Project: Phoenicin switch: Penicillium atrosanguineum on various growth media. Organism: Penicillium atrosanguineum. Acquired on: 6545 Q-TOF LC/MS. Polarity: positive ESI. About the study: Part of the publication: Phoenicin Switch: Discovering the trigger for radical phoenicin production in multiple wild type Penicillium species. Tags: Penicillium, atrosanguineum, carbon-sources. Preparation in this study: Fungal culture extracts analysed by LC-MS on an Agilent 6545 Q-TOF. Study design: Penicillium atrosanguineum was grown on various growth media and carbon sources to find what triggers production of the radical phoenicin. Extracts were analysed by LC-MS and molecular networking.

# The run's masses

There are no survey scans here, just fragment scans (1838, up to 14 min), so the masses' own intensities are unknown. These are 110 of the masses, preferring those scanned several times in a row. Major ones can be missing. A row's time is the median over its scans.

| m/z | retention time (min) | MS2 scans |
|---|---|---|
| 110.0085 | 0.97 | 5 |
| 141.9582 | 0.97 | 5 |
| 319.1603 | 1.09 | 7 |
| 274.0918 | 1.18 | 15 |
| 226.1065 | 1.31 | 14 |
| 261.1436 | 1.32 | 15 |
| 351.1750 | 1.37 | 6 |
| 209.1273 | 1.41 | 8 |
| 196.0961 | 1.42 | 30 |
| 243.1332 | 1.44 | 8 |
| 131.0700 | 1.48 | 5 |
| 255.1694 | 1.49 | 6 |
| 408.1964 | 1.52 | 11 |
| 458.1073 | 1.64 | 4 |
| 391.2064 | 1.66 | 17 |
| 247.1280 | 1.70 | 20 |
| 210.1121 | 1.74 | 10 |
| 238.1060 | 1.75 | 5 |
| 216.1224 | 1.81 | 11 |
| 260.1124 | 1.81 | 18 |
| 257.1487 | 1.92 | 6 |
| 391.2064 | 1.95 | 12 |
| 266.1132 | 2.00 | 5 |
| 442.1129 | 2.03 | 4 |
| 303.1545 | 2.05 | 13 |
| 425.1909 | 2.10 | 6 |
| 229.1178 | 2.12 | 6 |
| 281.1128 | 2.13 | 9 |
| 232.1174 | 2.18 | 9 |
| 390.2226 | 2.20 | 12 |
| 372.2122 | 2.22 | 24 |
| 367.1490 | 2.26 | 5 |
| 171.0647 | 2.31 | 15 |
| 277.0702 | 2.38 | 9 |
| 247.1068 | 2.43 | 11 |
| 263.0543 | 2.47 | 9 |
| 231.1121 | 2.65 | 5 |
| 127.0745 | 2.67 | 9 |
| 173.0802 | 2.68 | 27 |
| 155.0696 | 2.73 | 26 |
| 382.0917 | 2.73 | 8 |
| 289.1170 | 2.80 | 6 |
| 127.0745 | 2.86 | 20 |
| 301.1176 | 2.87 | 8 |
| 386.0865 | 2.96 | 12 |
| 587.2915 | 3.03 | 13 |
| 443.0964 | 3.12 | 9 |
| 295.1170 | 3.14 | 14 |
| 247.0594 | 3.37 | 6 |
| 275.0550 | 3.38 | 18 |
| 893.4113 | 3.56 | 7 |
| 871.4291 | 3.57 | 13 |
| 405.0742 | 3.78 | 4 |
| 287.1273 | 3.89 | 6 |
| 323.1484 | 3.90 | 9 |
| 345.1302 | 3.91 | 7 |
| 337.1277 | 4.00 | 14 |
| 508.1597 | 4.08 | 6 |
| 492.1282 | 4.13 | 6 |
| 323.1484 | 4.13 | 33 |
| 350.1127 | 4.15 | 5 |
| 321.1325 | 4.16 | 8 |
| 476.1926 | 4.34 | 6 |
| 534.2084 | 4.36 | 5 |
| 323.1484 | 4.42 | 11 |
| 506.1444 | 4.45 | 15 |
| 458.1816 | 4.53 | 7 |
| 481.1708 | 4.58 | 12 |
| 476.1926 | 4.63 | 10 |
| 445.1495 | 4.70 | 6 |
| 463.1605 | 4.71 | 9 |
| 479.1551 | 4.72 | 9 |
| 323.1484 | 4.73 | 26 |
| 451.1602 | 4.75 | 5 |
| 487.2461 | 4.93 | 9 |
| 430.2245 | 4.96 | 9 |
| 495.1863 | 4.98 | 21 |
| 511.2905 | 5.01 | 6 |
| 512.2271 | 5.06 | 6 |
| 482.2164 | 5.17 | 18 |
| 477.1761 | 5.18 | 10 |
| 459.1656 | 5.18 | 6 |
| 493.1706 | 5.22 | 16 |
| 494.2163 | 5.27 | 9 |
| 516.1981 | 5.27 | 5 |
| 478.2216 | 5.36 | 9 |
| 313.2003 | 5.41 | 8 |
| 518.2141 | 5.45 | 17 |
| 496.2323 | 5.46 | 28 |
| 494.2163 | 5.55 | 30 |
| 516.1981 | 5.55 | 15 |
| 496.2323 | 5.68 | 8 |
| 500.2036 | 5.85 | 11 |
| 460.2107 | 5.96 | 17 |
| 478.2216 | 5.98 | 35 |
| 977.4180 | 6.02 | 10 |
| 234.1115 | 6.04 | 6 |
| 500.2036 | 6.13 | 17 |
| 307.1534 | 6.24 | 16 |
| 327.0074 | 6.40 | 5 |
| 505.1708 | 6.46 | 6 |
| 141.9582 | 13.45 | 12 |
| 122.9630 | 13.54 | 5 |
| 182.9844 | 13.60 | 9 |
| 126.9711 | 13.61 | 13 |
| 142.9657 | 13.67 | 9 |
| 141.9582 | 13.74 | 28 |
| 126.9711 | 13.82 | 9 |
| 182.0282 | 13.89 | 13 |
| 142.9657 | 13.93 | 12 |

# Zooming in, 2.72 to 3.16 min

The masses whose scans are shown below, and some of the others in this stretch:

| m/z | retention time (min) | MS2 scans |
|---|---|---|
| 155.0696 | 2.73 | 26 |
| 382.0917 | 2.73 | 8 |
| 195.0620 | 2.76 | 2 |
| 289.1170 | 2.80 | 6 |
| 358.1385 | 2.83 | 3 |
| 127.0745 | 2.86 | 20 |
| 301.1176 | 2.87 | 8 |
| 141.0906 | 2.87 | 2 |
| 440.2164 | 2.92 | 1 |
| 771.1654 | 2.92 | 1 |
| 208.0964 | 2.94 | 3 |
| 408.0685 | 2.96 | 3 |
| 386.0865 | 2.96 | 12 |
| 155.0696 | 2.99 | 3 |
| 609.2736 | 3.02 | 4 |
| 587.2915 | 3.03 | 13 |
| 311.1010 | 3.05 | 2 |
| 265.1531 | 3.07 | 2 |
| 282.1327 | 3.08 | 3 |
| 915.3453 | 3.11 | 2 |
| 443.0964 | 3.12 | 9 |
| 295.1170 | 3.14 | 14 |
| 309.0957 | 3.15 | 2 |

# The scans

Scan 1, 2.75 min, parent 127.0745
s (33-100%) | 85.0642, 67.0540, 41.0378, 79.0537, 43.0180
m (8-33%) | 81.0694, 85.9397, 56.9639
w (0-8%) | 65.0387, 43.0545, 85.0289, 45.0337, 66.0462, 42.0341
Ion formula C7H11O2+; adduct and structure open.
Peaks:
- m/z 41.0378 C3H5+ (C4H6O2 lost)
- m/z 43.0180 C2H3O+ (C5H8O lost)
- m/z 43.0545 C3H7+ (C4H4O2 lost)
- m/z 45.0337 C2H5O+ (C5H6O lost)
- m/z 65.0387 C5H5+ (C2H6O2 lost)
- m/z 67.0540 C5H7+ (C2H4O2 lost)
- m/z 79.0537 C6H7+ (CH4O2 lost)
- m/z 81.0694 C6H9+ (CH2O2 lost)
- m/z 85.0289 C4H5O2+ (C3H6 lost)
- m/z 85.0642 C5H9O+ (C2H2O lost)

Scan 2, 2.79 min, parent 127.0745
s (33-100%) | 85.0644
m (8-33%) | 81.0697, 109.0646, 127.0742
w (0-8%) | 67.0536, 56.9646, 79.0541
Ion formula C7H11O2+; adduct and structure open.
Peaks:
- m/z 67.0536 C5H7+ (C2H4O2 lost)
- m/z 79.0541 C6H7+ (CH4O2 lost)
- m/z 81.0697 C6H9+ (CH2O2 lost)
- m/z 85.0644 C5H9O+ (C2H2O lost)
- m/z 109.0646 C7H9O+ (H2O lost)
- m/z 127.0742 C7H11O2+ (precursor)

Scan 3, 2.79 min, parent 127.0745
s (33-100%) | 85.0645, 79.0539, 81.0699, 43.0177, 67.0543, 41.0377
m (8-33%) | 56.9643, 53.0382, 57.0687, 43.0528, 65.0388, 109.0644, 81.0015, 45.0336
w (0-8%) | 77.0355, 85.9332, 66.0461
Ion formula C7H11O2+; adduct and structure open.
Peaks:
- m/z 41.0377 C3H5+ (C4H6O2 lost)
- m/z 43.0177 C2H3O+ (C5H8O lost)
- m/z 45.0336 C2H5O+ (C5H6O lost)
- m/z 53.0382 C4H5+ (C3H6O2 lost)
- m/z 65.0388 C5H5+ (C2H6O2 lost)
- m/z 67.0543 C5H7+ (C2H4O2 lost)
- m/z 79.0539 C6H7+ (CH4O2 lost)
- m/z 81.0699 C6H9+ (CH2O2 lost)
- m/z 85.0645 C5H9O+ (C2H2O lost)
- m/z 109.0644 C7H9O+ (H2O lost)

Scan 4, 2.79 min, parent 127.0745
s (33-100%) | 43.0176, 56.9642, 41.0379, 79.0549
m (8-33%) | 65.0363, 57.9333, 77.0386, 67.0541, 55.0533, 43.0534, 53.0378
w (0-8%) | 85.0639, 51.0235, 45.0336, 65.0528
Ion formula C7H11O2+; adduct and structure open.
Peaks:
- m/z 41.0379 C3H5+ (C4H6O2 lost)
- m/z 43.0176 C2H3O+ (C5H8O lost)
- m/z 43.0534 C3H7+ (C4H4O2 lost)
- m/z 45.0336 C2H5O+ (C5H6O lost)
- m/z 51.0235 C4H3+ (C3H8O2 lost)
- m/z 53.0378 C4H5+ (C3H6O2 lost)
- m/z 55.0533 C4H7+ (C3H4O2 lost)
- m/z 67.0541 C5H7+ (C2H4O2 lost)
- m/z 77.0386 C6H5+
- m/z 79.0549 C6H7+ (CH4O2 lost)
- m/z 85.0639 C5H9O+ (C2H2O lost)

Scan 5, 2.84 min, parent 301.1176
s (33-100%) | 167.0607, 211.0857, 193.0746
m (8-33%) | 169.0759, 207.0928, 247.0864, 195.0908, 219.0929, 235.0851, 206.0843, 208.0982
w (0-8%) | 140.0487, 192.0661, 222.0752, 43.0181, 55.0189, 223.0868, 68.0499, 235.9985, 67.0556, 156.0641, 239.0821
C16H17N2O4+; most likely C16H16N2O4 as [M+H]+. No structure assigned.
Possible structures for C16H16N2O4 [M+H]+ (probability):
- 3,4,5-trihydroxy-1-(9H-pyrido[3,4-b]indol-1-yl)pentan-1-one, O=C(CC(O)C(O)CO)c1nccc2c1[nH]c1ccccc12 (0.51)
- none of these (0.49)
Peaks:
- m/z 43.0181 C2H3O+
- m/z 55.0189 C3H3O+
- m/z 68.0499 C4H6N+
- m/z 140.0487 C10H6N+ (C6H11NO4 lost)
- m/z 167.0607 C11H7N2+ (C5H10O4 lost)
- m/z 169.0759 C11H9N2+ (C5H8O4 lost)
- m/z 192.0661 C10H10NO3+ (C6H7NO lost)
- m/z 193.0746 C13H9N2+ (C3H8O4 lost)
- m/z 195.0908 C13H11N2+ (C3H6O4 lost)
- m/z 207.0928 C14H11N2+ (C2H6O4 lost)
- m/z 211.0857 C13H11N2O+ (C3H6O3 lost)
- m/z 219.0929 C15H11N2+
- m/z 222.0752 C11H12NO4+ (C5H5N lost)
- m/z 223.0868 C14H11N2O+ (C2H6O3 lost)
- m/z 235.0851 C15H11N2O+
- m/z 239.0821 C14H11N2O2+ (C2H6O2 lost)
- m/z 247.0864 C16H11N2O+ (3 H2O lost)

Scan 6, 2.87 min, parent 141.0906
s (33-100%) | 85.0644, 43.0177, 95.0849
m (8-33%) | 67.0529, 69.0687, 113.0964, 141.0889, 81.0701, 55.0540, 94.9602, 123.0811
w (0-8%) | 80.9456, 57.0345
Ion formula C8H13O2+; adduct and structure open.
Peaks:
- m/z 43.0177 C2H3O+ (C6H10O lost)
- m/z 55.0540 C4H7+ (C4H6O2 lost)
- m/z 57.0345 C3H5O+ (C5H8O lost)
- m/z 81.0701 C6H9+ (C2H4O2 lost)
- m/z 85.0644 C5H9O+ (C3H4O lost)
- m/z 95.0849 C7H11+ (CH2O2 lost)
- m/z 113.0964 C7H13O+ (CO lost)
- m/z 123.0811 C8H11O+ (H2O lost)

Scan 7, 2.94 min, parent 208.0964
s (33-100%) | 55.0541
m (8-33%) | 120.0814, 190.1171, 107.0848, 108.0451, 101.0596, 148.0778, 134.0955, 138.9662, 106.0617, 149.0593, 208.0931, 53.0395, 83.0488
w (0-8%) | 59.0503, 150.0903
Ion formula C11H14NO3+; adduct and structure open.
Possible structures for C11H13NO3 [M+H]+ (probability):
- CC(C)C1C(=O)OCc2ccc(C=O)n21 (0.16)
- none of these (0.84)
Peaks:
- m/z 53.0395 C4H5+ (C7H9NO3 lost)
- m/z 55.0541 C4H7+ (C7H7NO3 lost)
- m/z 83.0488 C5H7O+ (C6H7NO2 lost)
- m/z 101.0596 C5H9O2+ (C6H5NO lost)
- m/z 107.0848 C8H11+ (C3H3NO3 lost)
- m/z 108.0451 C6H6NO+ (C5H8O2 lost)
- m/z 120.0814 C8H10N+ (C3H4O3 lost)
- m/z 134.0955 C9H12N+ (C2H2O3 lost)
- m/z 149.0593 C9H9O2+ (C2H5NO lost)
- m/z 150.0903 C9H12NO+ (C2H2O2 lost)

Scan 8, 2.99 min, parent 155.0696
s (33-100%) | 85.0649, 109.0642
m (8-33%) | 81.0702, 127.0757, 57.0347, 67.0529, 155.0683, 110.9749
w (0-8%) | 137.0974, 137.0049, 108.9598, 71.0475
Ion formula C8H11O3+; adduct and structure open.
Peaks:
- m/z 81.0702 C6H9+ (C2H2O3 lost)
- m/z 85.0649 C5H9O+ (C3H2O2 lost)
- m/z 109.0642 C7H9O+ (CH2O2 lost)
- m/z 127.0757 C7H11O2+ (CO lost)

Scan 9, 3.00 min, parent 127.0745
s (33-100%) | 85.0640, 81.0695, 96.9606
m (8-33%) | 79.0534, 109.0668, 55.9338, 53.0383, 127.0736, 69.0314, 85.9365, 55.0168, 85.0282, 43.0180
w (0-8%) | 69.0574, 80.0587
C7H11O2+; most likely C7H10O2 as [M+H]+. No structure assigned.
Possible structures for C7H10O2 [M+H]+ (probability):
- 5,5-dimethyl-3-methylenedihydrofuran-2-one, C=C1CC(C)(C)OC1=O (0.05)
- CC1CC(C)C(=O)C1=O (0.04)
- 3-methylideneoxepan-2-one, C=C1CCCCOC1=O (0.04)
- none of these (0.87)
Peaks:
- m/z 43.0180 C2H3O+ (C5H8O lost)
- m/z 53.0383 C4H5+ (C3H6O2 lost)
- m/z 55.0168 C3H3O+ (C4H8O lost)
- m/z 79.0534 C6H7+ (CH4O2 lost)
- m/z 81.0695 C6H9+ (CH2O2 lost)
- m/z 85.0282 C4H5O2+ (C3H6 lost)
- m/z 85.0640 C5H9O+ (C2H2O lost)

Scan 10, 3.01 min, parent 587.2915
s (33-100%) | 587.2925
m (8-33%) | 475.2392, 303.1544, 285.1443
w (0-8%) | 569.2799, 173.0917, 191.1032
C26H43N4O11+; most likely C26H42N4O11 as [M+H]+. No structure assigned.
Possible structures for C26H42N4O11 [M+H]+ (probability):
- CC(=O)NC(CCCN(O)C(=O)C=C(C)CCOC(=O)C(CCCN(O)C(=O)C=C(C)CCO)NC(C)=O)C(=O)O (in silico) (0.21)
- none of these (0.79)
Peaks:
- m/z 173.0917 C7H13N2O3+
- m/z 191.1032 C7H15N2O4+
- m/z 285.1443 C13H21N2O5+
- m/z 303.1544 C13H23N2O6+
- m/z 475.2392 C20H35N4O9+ (C6H8O2 lost)
- m/z 569.2799 C26H41N4O10+ (H2O lost)
- m/z 587.2925 C26H43N4O11+ (precursor)

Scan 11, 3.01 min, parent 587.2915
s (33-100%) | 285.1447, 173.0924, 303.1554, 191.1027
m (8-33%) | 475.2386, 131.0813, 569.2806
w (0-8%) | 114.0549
C26H43N4O11+; most likely C26H42N4O11 as [M+H]+. No structure assigned.
Possible structures for C26H42N4O11 [M+H]+ (probability):
- CC(=O)NC(CCCN(O)C(=O)C=C(C)CCOC(=O)C(CCCN(O)C(=O)C=C(C)CCO)NC(C)=O)C(=O)O (in silico) (0.22)
- none of these (0.78)
Peaks:
- m/z 114.0549 C5H8NO2+
- m/z 131.0813 C5H11N2O2+
- m/z 173.0924 C7H13N2O3+
- m/z 191.1027 C7H15N2O4+
- m/z 285.1447 C13H21N2O5+
- m/z 303.1554 C13H23N2O6+
- m/z 475.2386 C20H35N4O9+ (C6H8O2 lost)
- m/z 569.2806 C26H41N4O10+ (H2O lost)

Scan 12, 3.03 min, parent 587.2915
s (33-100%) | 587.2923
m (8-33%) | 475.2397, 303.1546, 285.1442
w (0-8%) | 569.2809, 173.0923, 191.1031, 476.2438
C26H43N4O11+; most likely C26H42N4O11 as [M+H]+. No structure assigned. Likely class: Carboxylic acids and derivatives.
Possible structures for C26H42N4O11 [M+H]+ (probability):
- CC(=O)NC(CCCN(O)C(=O)C=C(C)CCOC(=O)C(CCCN(O)C(=O)C=C(C)CCO)NC(C)=O)C(=O)O (in silico) (0.21)
- none of these (0.79)
Peaks:
- m/z 173.0923 C7H13N2O3+
- m/z 191.1031 C7H15N2O4+
- m/z 285.1442 C13H21N2O5+
- m/z 303.1546 C13H23N2O6+
- m/z 475.2397 C20H35N4O9+ (C6H8O2 lost)
- m/z 569.2809 C26H41N4O10+ (H2O lost)
- m/z 587.2923 C26H43N4O11+ (precursor)

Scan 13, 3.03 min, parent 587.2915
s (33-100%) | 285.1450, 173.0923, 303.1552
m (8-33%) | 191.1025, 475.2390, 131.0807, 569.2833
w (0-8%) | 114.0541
C26H43N4O11+; most likely C26H42N4O11 as [M+H]+. No structure assigned.
Possible structures for C26H42N4O11 [M+H]+ (probability):
- CC(=O)NC(CCCN(O)C(=O)C=C(C)CCOC(=O)C(CCCN(O)C(=O)C=C(C)CCO)NC(C)=O)C(=O)O (in silico) (0.22)
- none of these (0.78)
Peaks:
- m/z 114.0541 C5H8NO2+
- m/z 131.0807 C5H11N2O2+
- m/z 173.0923 C7H13N2O3+
- m/z 191.1025 C7H15N2O4+
- m/z 285.1450 C13H21N2O5+
- m/z 303.1552 C13H23N2O6+
- m/z 475.2390 C20H35N4O9+ (C6H8O2 lost)
- m/z 569.2833 C26H41N4O10+ (H2O lost)

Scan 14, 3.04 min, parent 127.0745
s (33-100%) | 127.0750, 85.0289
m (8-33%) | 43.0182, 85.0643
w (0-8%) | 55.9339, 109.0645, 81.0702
C7H11O2+; most likely C7H10O2 as [M+H]+. No structure assigned.
Possible structures for C7H10O2 [M+H]+ (probability):
- 4-hydroxyhepta-3,5-dien-2-one, CC=CC(O)=CC(C)=O (0.15)
- 2,6-dimethyl-2,3-dihydropyran-4-one, CC1=CC(=O)CC(C)O1 (0.10)
- 1-cyclopropylbutane-1,3-dione, CC(=O)CC(=O)C1CC1 (0.05)
- 2,5-dimethyl-2,3-dihydropyran-4-one, CC1=COC(C)CC1=O (0.05)
- none of these (0.65)
Peaks:
- m/z 43.0182 C2H3O+ (C5H8O lost)
- m/z 81.0702 C6H9+ (CH2O2 lost)
- m/z 85.0289 C4H5O2+ (C3H6 lost)
- m/z 85.0643 C5H9O+ (C2H2O lost)
- m/z 109.0645 C7H9O+ (H2O lost)
- m/z 127.0750 C7H11O2+ (precursor)

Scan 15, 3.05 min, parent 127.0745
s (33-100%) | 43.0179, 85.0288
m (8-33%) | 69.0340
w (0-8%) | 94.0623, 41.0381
C7H11O2+; most likely C7H10O2 as [M+H]+. No structure assigned.
Possible structures for C7H10O2 [M+H]+ (probability):
- 4-hydroxyhepta-3,5-dien-2-one, CC=CC(O)=CC(C)=O (0.15)
- 2,6-dimethyl-2,3-dihydropyran-4-one, CC1=CC(=O)CC(C)O1 (0.10)
- 1-cyclopropylbutane-1,3-dione, CC(=O)CC(=O)C1CC1 (0.05)
- 2,5-dimethyl-2,3-dihydropyran-4-one, CC1=COC(C)CC1=O (0.05)
- none of these (0.65)
Peaks:
- m/z 41.0381 C3H5+ (C4H6O2 lost)
- m/z 43.0179 C2H3O+ (C5H8O lost)
- m/z 69.0340 C4H5O+ (C3H6O lost)
- m/z 85.0288 C4H5O2+ (C3H6 lost)

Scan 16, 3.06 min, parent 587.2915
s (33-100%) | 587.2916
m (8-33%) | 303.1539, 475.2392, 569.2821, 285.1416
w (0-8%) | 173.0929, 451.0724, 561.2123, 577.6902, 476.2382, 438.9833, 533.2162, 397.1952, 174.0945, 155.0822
C26H43N4O11+; most likely C26H42N4O11 as [M+H]+. No structure assigned. Likely class: Carboxylic acids and derivatives.
Possible structures for C26H42N4O11 [M+H]+ (probability):
- CC(=O)NC(CCCN(O)C(=O)C=C(C)CCOC(=O)C(CCCN(O)C(=O)C=C(C)CCO)NC(C)=O)C(=O)O (in silico) (0.21)
- none of these (0.79)
Peaks:
- m/z 155.0822 C7H11N2O2+
- m/z 173.0929 C7H13N2O3+
- m/z 303.1539 C13H23N2O6+
- m/z 475.2392 C20H35N4O9+ (C6H8O2 lost)
- m/z 476.2382 C24H34N3O7+
- m/z 569.2821 C26H41N4O10+ (H2O lost)
- m/z 587.2916 C26H43N4O11+ (precursor)

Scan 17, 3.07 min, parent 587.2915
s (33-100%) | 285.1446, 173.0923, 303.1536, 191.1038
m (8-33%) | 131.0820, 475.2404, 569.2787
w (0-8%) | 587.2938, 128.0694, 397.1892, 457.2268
C26H43N4O11+; most likely C26H42N4O11 as [M+H]+. No structure assigned.
Possible structures for C26H42N4O11 [M+H]+ (probability):
- CC(=O)NC(CCCN(O)C(=O)C=C(C)CCOC(=O)C(CCCN(O)C(=O)C=C(C)CCO)NC(C)=O)C(=O)O (in silico) (0.22)
- none of these (0.78)
Peaks:
- m/z 131.0820 C5H11N2O2+
- m/z 173.0923 C7H13N2O3+
- m/z 191.1038 C7H15N2O4+
- m/z 285.1446 C13H21N2O5+
- m/z 303.1536 C13H23N2O6+
- m/z 569.2787 C26H41N4O10+ (H2O lost)
- m/z 587.2938 C26H43N4O11+ (precursor)

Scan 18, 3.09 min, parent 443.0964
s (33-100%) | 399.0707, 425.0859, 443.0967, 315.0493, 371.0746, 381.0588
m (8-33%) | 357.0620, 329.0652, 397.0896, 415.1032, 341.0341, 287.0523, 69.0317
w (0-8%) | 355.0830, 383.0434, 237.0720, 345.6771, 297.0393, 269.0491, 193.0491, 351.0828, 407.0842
C22H19O10+; most likely C22H18O10 as [M+H]+. No structure assigned.
Peaks:
- m/z 193.0491 C10H9O4+
- m/z 297.0393 C16H9O6+ (C6H10O4 lost)
- m/z 315.0493 C16H11O7+ (C6H8O3 lost)
- m/z 329.0652 C17H13O7+ (C5H6O3 lost)
- m/z 355.0830 C19H15O7+ (C3H4O3 lost)
- m/z 357.0620 C18H13O8+ (C4H6O2 lost)
- m/z 371.0746 C19H15O8+ (C3H4O2 lost)
- m/z 381.0588 C20H13O8+ (C2H6O2 lost)
- m/z 397.0896 C21H17O8+ (CH2O2 lost)
- m/z 399.0707 C20H15O9+ (C2H4O lost)
- m/z 415.1032 C21H19O9+ (CO lost)
- m/z 425.0859 C22H17O9+ (H2O lost)
- m/z 443.0967 C22H19O10+ (precursor)

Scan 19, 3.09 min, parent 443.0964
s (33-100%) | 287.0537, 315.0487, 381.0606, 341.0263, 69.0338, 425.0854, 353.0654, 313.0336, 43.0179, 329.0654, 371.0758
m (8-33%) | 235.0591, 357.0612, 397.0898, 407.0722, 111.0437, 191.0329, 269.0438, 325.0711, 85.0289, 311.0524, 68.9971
C22H19O10+; most likely C22H18O10 as [M+H]+. No structure assigned.
Peaks:
- m/z 43.0179 C2H3O+
- m/z 68.9971 C3HO2+
- m/z 69.0338 C4H5O+
- m/z 85.0289 C4H5O2+
- m/z 111.0437 C6H7O2+
- m/z 191.0329 C10H7O4+
- m/z 235.0591 C12H11O5+
- m/z 269.0438 C15H9O5+ (C7H10O5 lost)
- m/z 287.0537 C15H11O6+ (C7H8O4 lost)
- m/z 313.0336 C16H9O7+ (C6H10O3 lost)
- m/z 315.0487 C16H11O7+ (C6H8O3 lost)
- m/z 325.0711 C18H13O6+ (C4H6O4 lost)
- m/z 329.0654 C17H13O7+ (C5H6O3 lost)
- m/z 353.0654 C19H13O7+ (C3H6O3 lost)
- m/z 357.0612 C18H13O8+ (C4H6O2 lost)
- m/z 371.0758 C19H15O8+ (C3H4O2 lost)
- m/z 381.0606 C20H13O8+ (C2H6O2 lost)
- m/z 397.0898 C21H17O8+ (CH2O2 lost)
- m/z 425.0854 C22H17O9+ (H2O lost)

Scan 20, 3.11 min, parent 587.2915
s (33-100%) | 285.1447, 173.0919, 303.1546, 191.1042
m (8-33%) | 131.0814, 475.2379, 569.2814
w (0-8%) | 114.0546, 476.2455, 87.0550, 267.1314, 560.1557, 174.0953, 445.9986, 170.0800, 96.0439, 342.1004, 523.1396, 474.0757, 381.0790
C26H43N4O11+; most likely C26H42N4O11 as [M+H]+. No structure assigned.
Possible structures for C26H42N4O11 [M+H]+ (probability):
- CC(=O)NC(CCCN(O)C(=O)C=C(C)CCOC(=O)C(CCCN(O)C(=O)C=C(C)CCO)NC(C)=O)C(=O)O (in silico) (0.22)
- none of these (0.78)
Peaks:
- m/z 87.0550 C3H7N2O+
- m/z 96.0439 C5H6NO+
- m/z 114.0546 C5H8NO2+
- m/z 131.0814 C5H11N2O2+
- m/z 173.0919 C7H13N2O3+
- m/z 191.1042 C10H13N3O+•
- m/z 285.1447 C13H21N2O5+
- m/z 303.1546 C13H23N2O6+
- m/z 475.2379 C20H35N4O9+ (C6H8O2 lost)
- m/z 476.2455 C22H38NO10+ (C4H5N3O lost)
- m/z 569.2814 C26H41N4O10+ (H2O lost)

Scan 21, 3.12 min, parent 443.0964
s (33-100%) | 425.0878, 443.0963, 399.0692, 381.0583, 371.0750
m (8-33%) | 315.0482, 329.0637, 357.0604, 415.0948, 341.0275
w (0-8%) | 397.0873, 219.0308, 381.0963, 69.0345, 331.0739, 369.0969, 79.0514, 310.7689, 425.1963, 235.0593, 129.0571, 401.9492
C22H19O10+; most likely C22H18O10 as [M+H]+. No structure assigned.
Peaks:
- m/z 69.0345 C4H5O+
- m/z 235.0593 C12H11O5+
- m/z 315.0482 C16H11O7+ (C6H8O3 lost)
- m/z 329.0637 C17H13O7+ (C5H6O3 lost)
- m/z 341.0275 C17H9O8+ (C5H10O2 lost)
- m/z 357.0604 C18H13O8+ (C4H6O2 lost)
- m/z 369.0969 C20H17O7+ (C2H2O3 lost)
- m/z 371.0750 C19H15O8+ (C3H4O2 lost)
- m/z 381.0583 C20H13O8+ (C2H6O2 lost)
- m/z 381.0963 C21H17O7+ (CH2O3 lost)
- m/z 399.0692 C20H15O9+ (C2H4O lost)
- m/z 425.0878 C22H17O9+ (H2O lost)
- m/z 443.0963 C22H19O10+ (precursor)

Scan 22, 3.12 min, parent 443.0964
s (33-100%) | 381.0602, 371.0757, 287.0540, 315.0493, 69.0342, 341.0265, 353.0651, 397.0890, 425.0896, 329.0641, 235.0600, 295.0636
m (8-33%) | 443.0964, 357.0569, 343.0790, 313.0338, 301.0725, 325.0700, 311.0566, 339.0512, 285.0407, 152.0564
C22H19O10+; most likely C22H18O10 as [M+H]+. No structure assigned.
Peaks:
- m/z 69.0342 C4H5O+
- m/z 235.0600 C12H11O5+
- m/z 285.0407 C15H9O6+ (C7H10O4 lost)
- m/z 287.0540 C15H11O6+ (C7H8O4 lost)
- m/z 301.0725 C16H13O6+ (C6H6O4 lost)
- m/z 311.0566 C17H11O6+ (C5H8O4 lost)
- m/z 313.0338 C16H9O7+ (C6H10O3 lost)
- m/z 315.0493 C16H11O7+ (C6H8O3 lost)
- m/z 325.0700 C18H13O6+ (C4H6O4 lost)
- m/z 329.0641 C17H13O7+ (C5H6O3 lost)
- m/z 339.0512 C18H11O7+ (C4H8O3 lost)
- m/z 343.0790 C18H15O7+ (C4H4O3 lost)
- m/z 353.0651 C19H13O7+ (C3H6O3 lost)
- m/z 371.0757 C19H15O8+ (C3H4O2 lost)
- m/z 381.0602 C20H13O8+ (C2H6O2 lost)
- m/z 397.0890 C21H17O8+ (CH2O2 lost)
- m/z 443.0964 C22H19O10+ (precursor)

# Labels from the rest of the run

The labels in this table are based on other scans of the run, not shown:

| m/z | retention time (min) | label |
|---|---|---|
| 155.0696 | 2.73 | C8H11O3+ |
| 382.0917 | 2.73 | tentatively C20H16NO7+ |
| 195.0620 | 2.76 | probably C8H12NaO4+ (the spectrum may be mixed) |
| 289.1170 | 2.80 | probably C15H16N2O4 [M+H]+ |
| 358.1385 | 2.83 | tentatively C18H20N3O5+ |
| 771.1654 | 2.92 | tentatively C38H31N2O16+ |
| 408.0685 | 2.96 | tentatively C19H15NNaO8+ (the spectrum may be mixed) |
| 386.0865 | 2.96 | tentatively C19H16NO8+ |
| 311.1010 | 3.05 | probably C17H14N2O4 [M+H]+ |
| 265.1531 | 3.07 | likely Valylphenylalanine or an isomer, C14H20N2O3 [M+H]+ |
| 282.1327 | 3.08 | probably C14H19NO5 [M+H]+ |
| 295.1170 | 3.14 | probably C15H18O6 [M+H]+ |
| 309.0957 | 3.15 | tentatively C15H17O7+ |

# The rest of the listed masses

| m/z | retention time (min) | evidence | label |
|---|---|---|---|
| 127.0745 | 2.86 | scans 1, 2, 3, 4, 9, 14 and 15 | probably C7H10O2 [M+H]+ |
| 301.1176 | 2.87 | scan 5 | probably C16H16N2O4 [M+H]+ |
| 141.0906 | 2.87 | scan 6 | C8H13O2+ |
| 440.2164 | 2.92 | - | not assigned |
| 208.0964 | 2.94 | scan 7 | C11H14NO3+ |
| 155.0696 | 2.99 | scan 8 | C8H11O3+ |
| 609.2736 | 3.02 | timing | probably [M+Na]+ of the molecule that gives 587.2915 (C26H42N4O11) |
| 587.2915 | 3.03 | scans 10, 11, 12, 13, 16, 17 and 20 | probably C26H42N4O11 [M+H]+ |
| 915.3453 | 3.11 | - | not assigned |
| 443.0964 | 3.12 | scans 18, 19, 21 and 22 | probably C22H18O10 [M+H]+ |

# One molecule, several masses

- At 3.03 min, 2 masses probably come from one molecule, C26H42N4O11: 587.2915 [M+H]+ and 609.2736 [M+Na]+.